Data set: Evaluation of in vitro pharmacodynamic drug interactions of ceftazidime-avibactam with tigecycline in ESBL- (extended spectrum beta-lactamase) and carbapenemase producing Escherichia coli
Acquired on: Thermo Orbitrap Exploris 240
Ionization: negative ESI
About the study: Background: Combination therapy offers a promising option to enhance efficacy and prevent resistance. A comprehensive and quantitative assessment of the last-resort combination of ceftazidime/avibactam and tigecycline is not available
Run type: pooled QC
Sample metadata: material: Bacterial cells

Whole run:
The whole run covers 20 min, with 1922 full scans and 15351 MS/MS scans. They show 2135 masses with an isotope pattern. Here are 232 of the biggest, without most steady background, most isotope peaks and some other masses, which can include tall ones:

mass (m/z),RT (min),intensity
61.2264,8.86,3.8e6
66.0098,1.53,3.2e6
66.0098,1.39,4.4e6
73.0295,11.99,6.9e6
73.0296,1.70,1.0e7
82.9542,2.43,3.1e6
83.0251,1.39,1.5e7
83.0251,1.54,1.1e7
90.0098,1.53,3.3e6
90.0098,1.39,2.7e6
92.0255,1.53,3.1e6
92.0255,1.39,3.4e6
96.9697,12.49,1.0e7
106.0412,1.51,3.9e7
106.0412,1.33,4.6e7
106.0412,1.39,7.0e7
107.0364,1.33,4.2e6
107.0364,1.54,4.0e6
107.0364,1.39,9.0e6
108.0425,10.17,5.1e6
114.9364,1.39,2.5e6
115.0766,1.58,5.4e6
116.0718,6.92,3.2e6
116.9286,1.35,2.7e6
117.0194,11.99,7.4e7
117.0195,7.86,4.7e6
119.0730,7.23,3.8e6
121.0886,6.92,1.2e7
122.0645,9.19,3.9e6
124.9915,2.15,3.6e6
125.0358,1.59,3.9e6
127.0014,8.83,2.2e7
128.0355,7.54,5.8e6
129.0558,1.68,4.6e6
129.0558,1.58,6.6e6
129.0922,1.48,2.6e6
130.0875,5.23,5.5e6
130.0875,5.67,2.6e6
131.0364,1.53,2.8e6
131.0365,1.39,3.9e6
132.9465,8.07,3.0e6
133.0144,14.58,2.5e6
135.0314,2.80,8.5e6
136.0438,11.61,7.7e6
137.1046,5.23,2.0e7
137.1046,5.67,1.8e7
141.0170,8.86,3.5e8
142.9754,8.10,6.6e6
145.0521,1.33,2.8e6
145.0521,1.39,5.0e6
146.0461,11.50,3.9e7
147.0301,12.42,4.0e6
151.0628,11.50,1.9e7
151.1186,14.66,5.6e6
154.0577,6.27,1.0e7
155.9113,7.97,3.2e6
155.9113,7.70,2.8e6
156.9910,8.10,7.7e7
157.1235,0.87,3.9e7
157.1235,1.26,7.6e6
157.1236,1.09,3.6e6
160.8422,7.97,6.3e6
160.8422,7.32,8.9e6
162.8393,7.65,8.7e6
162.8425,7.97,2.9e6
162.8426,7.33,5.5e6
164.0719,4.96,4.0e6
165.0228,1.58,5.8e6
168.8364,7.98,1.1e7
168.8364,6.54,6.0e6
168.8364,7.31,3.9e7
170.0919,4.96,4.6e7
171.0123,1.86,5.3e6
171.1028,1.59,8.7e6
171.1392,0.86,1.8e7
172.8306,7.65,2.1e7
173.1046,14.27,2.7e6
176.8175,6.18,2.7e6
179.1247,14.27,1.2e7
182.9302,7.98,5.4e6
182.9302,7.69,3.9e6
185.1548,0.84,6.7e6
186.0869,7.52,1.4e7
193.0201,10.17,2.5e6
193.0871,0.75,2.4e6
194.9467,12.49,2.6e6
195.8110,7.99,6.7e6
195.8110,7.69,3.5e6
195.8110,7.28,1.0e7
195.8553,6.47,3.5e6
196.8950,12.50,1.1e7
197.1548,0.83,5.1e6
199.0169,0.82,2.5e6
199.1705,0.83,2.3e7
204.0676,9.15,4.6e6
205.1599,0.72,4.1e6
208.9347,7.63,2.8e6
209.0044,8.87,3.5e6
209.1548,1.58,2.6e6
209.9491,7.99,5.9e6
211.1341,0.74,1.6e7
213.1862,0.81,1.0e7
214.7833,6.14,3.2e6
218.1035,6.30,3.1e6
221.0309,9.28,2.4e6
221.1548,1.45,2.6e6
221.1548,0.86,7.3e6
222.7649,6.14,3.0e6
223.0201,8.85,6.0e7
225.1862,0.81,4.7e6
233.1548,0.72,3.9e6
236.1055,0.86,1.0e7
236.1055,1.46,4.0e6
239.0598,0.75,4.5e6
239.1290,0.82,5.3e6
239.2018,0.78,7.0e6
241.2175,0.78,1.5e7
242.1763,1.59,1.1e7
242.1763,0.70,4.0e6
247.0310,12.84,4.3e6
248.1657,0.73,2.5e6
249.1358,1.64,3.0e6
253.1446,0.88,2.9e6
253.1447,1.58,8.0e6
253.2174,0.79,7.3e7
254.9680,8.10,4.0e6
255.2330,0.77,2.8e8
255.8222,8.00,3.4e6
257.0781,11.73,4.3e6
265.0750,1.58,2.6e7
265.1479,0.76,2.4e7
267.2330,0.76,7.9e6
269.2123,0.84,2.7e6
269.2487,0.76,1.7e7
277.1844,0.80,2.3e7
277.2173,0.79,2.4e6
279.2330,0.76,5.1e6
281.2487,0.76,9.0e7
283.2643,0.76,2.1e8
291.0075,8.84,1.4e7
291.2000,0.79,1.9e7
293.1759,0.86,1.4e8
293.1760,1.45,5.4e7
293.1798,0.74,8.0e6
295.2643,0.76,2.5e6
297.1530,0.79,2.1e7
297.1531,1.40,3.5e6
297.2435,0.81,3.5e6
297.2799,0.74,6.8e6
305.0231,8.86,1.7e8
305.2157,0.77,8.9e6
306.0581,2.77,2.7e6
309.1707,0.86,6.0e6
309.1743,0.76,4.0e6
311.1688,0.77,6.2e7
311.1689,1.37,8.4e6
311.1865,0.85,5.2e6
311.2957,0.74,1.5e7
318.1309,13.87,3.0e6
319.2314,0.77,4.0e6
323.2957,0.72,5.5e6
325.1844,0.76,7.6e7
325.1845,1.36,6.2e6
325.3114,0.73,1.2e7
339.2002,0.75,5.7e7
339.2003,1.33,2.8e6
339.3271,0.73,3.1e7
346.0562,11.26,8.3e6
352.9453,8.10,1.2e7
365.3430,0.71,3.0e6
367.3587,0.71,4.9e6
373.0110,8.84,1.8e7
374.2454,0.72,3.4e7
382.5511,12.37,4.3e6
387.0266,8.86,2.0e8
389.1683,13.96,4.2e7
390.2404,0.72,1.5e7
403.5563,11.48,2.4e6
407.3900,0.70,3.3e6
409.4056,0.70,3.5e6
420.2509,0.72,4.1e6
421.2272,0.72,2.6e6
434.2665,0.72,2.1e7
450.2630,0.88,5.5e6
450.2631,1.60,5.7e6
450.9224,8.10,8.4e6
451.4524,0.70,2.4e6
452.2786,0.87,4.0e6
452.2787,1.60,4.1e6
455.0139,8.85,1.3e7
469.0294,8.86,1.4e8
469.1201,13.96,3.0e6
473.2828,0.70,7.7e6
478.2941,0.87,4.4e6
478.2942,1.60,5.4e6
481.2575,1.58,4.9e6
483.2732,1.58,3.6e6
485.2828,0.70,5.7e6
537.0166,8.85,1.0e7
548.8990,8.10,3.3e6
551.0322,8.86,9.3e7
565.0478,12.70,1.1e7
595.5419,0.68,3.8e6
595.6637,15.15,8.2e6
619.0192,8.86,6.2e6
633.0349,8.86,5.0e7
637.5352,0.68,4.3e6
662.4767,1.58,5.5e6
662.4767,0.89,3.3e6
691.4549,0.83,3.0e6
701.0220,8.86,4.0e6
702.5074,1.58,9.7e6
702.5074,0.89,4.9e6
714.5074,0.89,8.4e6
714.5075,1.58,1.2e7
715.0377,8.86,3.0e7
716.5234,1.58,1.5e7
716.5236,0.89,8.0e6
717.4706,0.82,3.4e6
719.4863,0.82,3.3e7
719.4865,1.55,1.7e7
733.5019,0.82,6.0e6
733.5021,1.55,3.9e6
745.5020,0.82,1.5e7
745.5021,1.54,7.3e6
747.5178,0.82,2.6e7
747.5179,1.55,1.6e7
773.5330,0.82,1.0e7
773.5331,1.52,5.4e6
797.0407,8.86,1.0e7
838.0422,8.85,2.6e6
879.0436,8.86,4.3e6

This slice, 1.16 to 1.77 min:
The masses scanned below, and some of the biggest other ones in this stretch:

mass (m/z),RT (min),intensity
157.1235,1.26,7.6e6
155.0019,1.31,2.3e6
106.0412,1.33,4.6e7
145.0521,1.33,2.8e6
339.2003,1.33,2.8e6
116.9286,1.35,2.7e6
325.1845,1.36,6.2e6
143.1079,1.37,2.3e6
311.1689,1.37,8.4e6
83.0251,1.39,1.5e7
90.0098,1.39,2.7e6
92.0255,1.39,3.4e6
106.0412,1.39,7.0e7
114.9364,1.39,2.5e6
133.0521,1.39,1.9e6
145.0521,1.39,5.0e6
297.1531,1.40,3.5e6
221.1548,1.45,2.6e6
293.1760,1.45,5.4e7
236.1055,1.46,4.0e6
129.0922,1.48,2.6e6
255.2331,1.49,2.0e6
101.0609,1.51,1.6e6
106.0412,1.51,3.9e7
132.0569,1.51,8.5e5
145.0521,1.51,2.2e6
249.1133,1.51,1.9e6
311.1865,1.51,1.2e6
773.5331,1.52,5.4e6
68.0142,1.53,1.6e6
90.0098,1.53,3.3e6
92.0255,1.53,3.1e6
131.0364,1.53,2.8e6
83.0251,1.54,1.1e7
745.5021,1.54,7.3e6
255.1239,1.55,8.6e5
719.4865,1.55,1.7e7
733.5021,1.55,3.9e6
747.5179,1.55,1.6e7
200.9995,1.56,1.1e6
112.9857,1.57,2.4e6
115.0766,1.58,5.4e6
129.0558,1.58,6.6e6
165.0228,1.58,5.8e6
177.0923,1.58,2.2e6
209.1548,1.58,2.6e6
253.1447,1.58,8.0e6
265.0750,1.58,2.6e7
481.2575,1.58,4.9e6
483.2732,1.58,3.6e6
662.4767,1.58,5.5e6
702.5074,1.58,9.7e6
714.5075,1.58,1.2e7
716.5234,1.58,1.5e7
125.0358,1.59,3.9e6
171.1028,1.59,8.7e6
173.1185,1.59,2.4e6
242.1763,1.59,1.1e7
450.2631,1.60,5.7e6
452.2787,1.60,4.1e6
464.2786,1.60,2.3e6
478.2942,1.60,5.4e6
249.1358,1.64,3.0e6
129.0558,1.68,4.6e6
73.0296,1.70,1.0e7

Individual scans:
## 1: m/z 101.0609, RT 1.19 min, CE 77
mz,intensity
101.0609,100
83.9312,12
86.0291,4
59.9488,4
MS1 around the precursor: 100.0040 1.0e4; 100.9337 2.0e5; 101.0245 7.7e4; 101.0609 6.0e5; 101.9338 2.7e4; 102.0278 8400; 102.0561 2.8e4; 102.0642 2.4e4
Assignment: The ion is C5H9O2-.

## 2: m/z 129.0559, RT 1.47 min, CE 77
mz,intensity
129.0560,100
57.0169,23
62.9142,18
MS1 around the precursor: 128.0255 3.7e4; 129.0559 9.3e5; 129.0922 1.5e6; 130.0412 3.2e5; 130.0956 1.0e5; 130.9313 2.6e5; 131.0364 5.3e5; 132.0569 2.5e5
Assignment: The ion is C6H9O3-. This scan alone may not settle the call. The spectrum may be mixed.

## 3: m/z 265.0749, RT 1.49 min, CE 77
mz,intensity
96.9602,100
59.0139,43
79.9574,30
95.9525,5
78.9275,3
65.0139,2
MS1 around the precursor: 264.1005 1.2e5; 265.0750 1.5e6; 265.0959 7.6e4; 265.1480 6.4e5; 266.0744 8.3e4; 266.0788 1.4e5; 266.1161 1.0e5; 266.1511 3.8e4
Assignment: Peaks explained: 96.9602 HO4S-, 59.0139 C2H3O2-. Tentative composition C10H17O6S-. (p = 0.72)

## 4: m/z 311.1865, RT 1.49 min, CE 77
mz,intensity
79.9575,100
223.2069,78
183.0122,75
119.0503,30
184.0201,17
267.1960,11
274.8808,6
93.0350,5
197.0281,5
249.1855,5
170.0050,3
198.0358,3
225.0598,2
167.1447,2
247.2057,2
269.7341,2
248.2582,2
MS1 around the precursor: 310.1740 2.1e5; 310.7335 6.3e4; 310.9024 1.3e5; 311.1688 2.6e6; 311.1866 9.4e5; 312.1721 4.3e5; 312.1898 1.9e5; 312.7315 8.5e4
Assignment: Ion C17H27O5-, likely [M-H]- of C17H28O5; structure open. The spectrum may be mixed.

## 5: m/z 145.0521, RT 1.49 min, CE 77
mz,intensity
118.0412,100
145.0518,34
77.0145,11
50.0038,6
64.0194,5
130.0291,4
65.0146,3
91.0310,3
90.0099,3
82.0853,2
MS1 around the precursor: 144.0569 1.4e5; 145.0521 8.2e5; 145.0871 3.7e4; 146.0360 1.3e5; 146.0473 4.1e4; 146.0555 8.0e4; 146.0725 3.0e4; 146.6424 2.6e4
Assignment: Ion C7H5N4-, likely [M-H]- of C7H6N4; structure open. This scan alone may not settle the call. (p = 0.92)

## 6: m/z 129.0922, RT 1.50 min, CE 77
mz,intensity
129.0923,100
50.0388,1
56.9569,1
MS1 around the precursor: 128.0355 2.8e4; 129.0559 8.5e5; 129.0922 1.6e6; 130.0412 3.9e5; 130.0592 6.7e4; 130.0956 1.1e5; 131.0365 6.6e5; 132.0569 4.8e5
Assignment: The ion is C7H13O2-. This scan alone may not settle the call.

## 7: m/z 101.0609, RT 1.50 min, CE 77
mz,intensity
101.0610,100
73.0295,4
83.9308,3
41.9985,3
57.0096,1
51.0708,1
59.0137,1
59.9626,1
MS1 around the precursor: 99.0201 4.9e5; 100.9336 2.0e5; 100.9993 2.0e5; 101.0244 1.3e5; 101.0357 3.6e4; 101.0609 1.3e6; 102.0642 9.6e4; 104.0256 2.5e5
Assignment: Peaks explained: 73.0295 C3H5O2-, 59.0137 C2H3O2-. Ion C5H9O2-, likely [M-H]- of C5H10O2; structure open.

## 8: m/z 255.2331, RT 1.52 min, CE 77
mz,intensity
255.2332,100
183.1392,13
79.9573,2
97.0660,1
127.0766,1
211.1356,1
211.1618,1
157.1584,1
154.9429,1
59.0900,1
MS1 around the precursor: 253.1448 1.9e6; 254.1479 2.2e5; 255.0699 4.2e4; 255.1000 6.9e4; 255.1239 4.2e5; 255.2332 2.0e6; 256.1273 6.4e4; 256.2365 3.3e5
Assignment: The ion is C16H31O2-. This scan alone may not settle the call. (p = 0.97)

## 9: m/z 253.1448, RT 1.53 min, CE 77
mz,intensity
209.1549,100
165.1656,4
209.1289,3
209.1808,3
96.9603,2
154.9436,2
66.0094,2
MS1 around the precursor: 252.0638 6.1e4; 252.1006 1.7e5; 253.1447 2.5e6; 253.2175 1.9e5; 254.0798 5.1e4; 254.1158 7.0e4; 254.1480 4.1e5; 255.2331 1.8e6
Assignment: Assigned ions: 209.1549 C13H21O2-, 165.1656 C12H21-. [M-H]- of C14H22O4; best candidate, uncertain: C=C1C(=O)OC(CCCCCCCC)C1C(=O)O. (p = 0.60).
Possible structures for C14H22O4 [M-H]- (probability):
- C=C1C(=O)OC(CCCCCCCC)C1C(=O)O (0.60)
- other (0.40)

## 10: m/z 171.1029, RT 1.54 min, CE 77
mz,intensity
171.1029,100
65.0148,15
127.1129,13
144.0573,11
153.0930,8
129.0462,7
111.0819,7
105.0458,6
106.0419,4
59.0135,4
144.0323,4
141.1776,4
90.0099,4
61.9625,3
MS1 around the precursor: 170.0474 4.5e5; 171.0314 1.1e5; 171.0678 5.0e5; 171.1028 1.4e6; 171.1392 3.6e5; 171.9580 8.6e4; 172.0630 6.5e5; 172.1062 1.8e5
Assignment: Assigned ions: 153.0930 C9H13O2-, 127.1129 C8H15O-, 111.0819 C7H11O-, 59.0135 C2H3O2-. Tentative composition C9H15O3-.

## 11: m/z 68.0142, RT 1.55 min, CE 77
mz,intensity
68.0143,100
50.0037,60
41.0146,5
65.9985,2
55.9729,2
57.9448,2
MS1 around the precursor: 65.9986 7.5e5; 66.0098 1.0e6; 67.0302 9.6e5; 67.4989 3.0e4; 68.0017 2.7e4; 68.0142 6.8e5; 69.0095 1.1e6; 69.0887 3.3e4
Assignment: Ion C3H2NO-, likely [M-H]- of C3H3NO; structure open. (p = 0.97).
Possible structures for C3H3NO [M-H]- (probability):
- Propiolamide, C#CC(N)=O (0.10)
- 3-oxopropanenitrile, N#CCC=O (0.08)
- 2-aminocycloprop-2-en-1-one, Nc1cc1=O (0.07)
- Acetyl cyanide, CC(=O)C#N (0.06)
- other (0.69)

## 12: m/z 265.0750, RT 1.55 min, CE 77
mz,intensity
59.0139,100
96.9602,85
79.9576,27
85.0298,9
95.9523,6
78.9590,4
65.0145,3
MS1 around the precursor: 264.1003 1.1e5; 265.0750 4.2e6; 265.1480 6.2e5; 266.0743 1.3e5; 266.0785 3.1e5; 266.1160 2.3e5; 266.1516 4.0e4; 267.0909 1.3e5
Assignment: Fragments: 96.9602 HO4S-, 85.0298 C4H5O2-, 59.0139 C2H3O2-. Tentative composition C10H17O6S-. (p = 0.72)

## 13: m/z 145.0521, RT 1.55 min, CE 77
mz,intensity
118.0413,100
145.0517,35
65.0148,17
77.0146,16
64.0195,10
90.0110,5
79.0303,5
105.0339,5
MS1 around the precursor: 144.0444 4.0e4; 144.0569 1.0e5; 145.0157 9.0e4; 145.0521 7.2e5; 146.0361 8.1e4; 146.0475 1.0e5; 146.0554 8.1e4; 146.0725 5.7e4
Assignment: Ion C7H5N4-, likely [M-H]- of C7H6N4; structure open. This scan alone may not settle the call. (p = 0.92)

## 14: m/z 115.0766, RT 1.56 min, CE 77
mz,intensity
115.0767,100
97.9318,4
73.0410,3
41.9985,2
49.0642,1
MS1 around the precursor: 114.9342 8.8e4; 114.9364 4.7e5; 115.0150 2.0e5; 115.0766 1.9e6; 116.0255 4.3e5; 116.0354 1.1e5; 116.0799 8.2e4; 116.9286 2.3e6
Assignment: Ion C6H11O2-, likely [M-H]- of C6H12O2; structure open.

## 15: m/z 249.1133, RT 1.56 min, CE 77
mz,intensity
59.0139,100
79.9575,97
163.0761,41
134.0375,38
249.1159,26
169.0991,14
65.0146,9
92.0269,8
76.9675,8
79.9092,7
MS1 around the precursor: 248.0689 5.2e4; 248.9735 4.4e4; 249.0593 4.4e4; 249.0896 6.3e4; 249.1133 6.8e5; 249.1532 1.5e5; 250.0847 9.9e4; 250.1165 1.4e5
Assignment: Assigned product ions: 163.0761 C10H11O2-, 59.0139 C2H3O2-. Ion C14H17O4-, likely [M-H]- of C14H18O4; structure open. (p = 0.74)

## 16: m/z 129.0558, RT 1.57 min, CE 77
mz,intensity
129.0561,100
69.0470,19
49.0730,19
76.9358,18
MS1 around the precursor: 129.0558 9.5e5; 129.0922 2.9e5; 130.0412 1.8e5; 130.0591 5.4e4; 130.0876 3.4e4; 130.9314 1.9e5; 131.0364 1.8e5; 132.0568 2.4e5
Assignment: The ion is C6H9O3-.

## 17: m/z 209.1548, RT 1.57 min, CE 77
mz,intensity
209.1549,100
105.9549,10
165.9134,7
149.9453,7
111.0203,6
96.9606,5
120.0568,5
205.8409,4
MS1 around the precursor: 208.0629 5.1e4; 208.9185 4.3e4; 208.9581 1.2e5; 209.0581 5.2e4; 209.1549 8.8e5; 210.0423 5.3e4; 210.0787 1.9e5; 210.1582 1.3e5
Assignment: Elutes with scan 9, whose fragments include this mass, so it may be a piece formed before the scan. From this scan alone: The ion is C13H21O2-. Possibly formed in the source.

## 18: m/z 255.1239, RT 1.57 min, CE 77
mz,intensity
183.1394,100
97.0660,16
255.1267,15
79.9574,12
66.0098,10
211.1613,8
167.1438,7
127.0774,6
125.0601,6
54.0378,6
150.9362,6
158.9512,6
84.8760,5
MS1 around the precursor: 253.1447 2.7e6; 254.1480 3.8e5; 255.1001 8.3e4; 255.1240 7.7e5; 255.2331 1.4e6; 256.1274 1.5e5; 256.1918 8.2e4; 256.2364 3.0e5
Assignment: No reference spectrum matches. Candidate ion formulas, none certain: C13H19O5- 0.59. The first would be C13H20O5 as [M-H]-. Under C13H19O5-: fragments: 183.1394 C11H19O2-, 167.1438 C11H19O-, 127.0774 C7H11O2-, 125.0601 C7H9O2-, 97.0660 C6H9O-. The spectrum may be mixed.

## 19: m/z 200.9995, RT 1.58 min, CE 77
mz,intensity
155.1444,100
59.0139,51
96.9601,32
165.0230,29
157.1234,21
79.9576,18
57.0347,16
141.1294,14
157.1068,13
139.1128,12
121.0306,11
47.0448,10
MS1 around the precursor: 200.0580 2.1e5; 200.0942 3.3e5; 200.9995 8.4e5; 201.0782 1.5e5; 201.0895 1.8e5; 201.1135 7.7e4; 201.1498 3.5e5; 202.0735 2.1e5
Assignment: The ion is C5H10ClO4S-. Another ion of the same compound would help confirm this. The spectrum may be mixed.

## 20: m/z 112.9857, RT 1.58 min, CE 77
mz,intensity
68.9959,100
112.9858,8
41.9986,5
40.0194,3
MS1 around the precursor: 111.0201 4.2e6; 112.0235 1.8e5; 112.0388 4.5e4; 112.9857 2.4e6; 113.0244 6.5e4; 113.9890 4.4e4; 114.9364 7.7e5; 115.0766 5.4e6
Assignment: Tentatively Trifluoroacetic acid, O=C(O)C(F)(F)F or a related isomer (C2HF3O2, [M-H]-). (p = 0.52). Class: Carboxylic acids and derivatives.
Possible structures for C2HF3O2 [M-H]- (probability):
- Trifluoroacetic acid, O=C(O)C(F)(F)F (0.49)
- other (0.51)

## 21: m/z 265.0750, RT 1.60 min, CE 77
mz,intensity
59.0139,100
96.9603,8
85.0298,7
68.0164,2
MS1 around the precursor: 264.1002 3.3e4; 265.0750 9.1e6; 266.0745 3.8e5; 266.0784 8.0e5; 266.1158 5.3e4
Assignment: Ion C10H17O6S-, likely [M-H]- of C10H18O6S; structure open. This scan alone may not settle the call. (p = 0.72)

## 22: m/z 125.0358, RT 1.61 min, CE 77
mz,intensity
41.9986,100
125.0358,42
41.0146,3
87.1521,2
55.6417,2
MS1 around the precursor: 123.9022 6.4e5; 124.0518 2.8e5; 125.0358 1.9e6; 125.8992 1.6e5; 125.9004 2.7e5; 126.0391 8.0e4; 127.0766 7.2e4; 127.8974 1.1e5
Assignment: The ion is C5H5N2O2-. (p = 0.99)

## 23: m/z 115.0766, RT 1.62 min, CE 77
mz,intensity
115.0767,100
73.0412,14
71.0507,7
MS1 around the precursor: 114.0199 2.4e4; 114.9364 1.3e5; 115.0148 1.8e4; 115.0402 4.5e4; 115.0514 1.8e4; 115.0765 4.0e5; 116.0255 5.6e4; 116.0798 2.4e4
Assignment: The ion is C6H11O2-. This scan alone may not settle the call.

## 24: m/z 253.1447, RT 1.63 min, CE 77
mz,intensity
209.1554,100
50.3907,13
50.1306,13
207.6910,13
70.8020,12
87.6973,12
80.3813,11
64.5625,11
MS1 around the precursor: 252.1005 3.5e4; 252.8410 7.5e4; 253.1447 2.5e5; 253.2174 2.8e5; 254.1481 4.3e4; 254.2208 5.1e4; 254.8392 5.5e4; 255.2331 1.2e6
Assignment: [M-H]- of C14H22O4, probably C=C1C(=O)OC(CCCCCCCC)C1C(=O)O. This scan alone may not settle the call. (p = 0.76) The spectrum may be mixed.
Possible structures for C14H22O4 [M-H]- (probability):
- C=C1C(=O)OC(CCCCCCCC)C1C(=O)O (0.76)
- other (0.24)

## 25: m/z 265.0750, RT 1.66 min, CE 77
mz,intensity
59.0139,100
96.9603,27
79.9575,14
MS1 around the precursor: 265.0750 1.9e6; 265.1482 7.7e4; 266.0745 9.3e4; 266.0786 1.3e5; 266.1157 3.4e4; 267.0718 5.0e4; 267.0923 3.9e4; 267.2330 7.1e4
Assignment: Ion C10H17O6S-, likely [M-H]- of C10H18O6S; structure open. This scan alone may not settle the call. (p = 0.72)

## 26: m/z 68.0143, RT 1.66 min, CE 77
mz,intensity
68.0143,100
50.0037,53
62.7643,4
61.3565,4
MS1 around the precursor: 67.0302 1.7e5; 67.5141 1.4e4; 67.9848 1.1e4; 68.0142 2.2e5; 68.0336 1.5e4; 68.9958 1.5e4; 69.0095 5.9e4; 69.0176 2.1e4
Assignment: Ion C3H2NO-, likely [M-H]- of C3H3NO; structure open. This scan alone may not settle the call. (p = 0.86)

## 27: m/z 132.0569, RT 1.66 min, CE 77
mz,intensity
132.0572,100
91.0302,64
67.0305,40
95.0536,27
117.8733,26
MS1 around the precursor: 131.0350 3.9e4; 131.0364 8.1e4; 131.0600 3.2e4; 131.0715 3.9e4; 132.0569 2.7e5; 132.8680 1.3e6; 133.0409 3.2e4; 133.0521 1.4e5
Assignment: Assigned product ions: 91.0302 C5H3N2-, 67.0305 C3H3N2-. Ion C7H6N3-, likely [M-H]- of C7H7N3; structure open. (p = 0.89)

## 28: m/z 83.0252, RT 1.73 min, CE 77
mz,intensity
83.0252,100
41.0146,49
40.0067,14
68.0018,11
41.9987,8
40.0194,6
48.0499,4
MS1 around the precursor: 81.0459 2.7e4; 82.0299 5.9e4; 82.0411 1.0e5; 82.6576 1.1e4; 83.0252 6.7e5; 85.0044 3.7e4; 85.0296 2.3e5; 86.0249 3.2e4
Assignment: The ion is C3H3N2O-. (p = 1.00)

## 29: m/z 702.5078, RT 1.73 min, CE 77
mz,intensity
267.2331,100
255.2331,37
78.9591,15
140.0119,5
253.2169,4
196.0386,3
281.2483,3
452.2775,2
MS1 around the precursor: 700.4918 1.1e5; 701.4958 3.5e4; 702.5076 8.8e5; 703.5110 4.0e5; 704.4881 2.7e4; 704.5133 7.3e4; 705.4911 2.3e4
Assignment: Fragments: 267.2331 C17H31O2-, 255.2331 C16H31O2-, 253.2169 C16H29O2-, 140.0119 C2H7NO4P-, 78.9591 O3P-. PE 16:0_17:1, C38H74NO8P, [M-H]-; phosphatidylethanolamine by its class-specific fragments.

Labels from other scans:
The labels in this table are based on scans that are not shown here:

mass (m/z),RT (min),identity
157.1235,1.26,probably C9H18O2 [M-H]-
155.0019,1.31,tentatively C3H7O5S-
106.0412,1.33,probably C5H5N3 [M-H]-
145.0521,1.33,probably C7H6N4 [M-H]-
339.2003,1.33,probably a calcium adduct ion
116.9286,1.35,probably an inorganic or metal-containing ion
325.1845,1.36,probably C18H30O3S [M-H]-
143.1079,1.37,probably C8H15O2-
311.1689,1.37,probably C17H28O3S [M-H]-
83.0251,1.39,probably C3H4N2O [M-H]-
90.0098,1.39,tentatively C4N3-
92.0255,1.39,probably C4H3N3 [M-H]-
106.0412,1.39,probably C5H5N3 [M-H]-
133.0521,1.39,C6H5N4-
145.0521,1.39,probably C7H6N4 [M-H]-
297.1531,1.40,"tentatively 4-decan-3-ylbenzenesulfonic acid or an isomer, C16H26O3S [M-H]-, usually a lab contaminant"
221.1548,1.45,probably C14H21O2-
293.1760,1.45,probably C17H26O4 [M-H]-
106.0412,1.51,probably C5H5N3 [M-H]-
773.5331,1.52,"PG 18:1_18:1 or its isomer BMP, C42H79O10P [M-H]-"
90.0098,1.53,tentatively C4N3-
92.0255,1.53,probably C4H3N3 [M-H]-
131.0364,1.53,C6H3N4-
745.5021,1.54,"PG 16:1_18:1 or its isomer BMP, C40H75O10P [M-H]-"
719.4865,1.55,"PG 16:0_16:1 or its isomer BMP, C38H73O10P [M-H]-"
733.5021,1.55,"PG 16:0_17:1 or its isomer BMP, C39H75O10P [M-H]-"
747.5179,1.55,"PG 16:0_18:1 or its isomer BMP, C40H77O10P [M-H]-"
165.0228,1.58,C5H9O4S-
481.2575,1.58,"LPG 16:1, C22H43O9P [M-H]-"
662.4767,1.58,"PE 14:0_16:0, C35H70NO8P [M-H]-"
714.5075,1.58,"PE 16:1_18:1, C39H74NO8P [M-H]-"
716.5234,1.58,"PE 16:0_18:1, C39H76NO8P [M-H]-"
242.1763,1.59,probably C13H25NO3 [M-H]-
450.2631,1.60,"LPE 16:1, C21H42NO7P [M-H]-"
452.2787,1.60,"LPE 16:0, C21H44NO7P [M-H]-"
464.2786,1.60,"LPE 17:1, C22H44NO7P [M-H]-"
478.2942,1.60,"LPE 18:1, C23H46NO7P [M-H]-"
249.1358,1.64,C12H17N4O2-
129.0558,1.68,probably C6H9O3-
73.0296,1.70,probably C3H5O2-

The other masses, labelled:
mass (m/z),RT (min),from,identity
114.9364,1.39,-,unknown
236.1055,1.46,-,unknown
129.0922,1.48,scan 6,probably C7H13O2-
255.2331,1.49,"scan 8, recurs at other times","probably C16H31O2- (perhaps background, or a peak's tail)"
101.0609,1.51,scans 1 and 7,probably C5H10O2 [M-H]-
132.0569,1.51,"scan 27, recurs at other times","probably C7H7N3 [M-H]- (perhaps background, or a peak's tail)"
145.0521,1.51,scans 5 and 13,probably C7H6N4 [M-H]-
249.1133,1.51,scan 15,probably C14H18O4 [M-H]-
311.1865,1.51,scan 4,probably C17H28O5 [M-H]- (the spectrum may be mixed)
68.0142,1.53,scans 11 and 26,probably C3H3NO [M-H]-
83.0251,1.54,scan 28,C3H3N2O-
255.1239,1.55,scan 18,unknown
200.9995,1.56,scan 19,probably C5H10ClO4S- (the spectrum may be mixed)
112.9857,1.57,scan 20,"tentatively Trifluoroacetic acid or an isomer, C2HF3O2 [M-H]-, usually a lab contaminant"
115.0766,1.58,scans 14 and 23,probably C6H12O2 [M-H]-
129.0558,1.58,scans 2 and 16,probably C6H9O3- (the spectrum may be mixed)
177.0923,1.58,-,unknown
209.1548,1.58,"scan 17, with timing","C13H21O2-, probably an in-source fragment of the molecule that gives 253.1447 (likely C=C1C(=O)OC(CCCCCCCC)C1C(=O)O)"
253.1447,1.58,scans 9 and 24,"likely C=C1C(=O)OC(CCCCCCCC)C1C(=O)O, C14H22O4 [M-H]- (the spectrum may be mixed)"
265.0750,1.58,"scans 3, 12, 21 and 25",probably C10H18O6S [M-H]-
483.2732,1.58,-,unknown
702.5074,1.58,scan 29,"PE 16:0_17:1, C38H74NO8P [M-H]-"
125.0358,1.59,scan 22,C5H5N2O2-
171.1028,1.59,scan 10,tentatively C9H15O3-
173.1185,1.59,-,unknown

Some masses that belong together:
- At 1.58 min, 2 masses probably come from one molecule, likely C=C1C(=O)OC(CCCCCCCC)C1C(=O)O (C14H22O4): 253.1447 [M-H]- and 209.1548 fragment.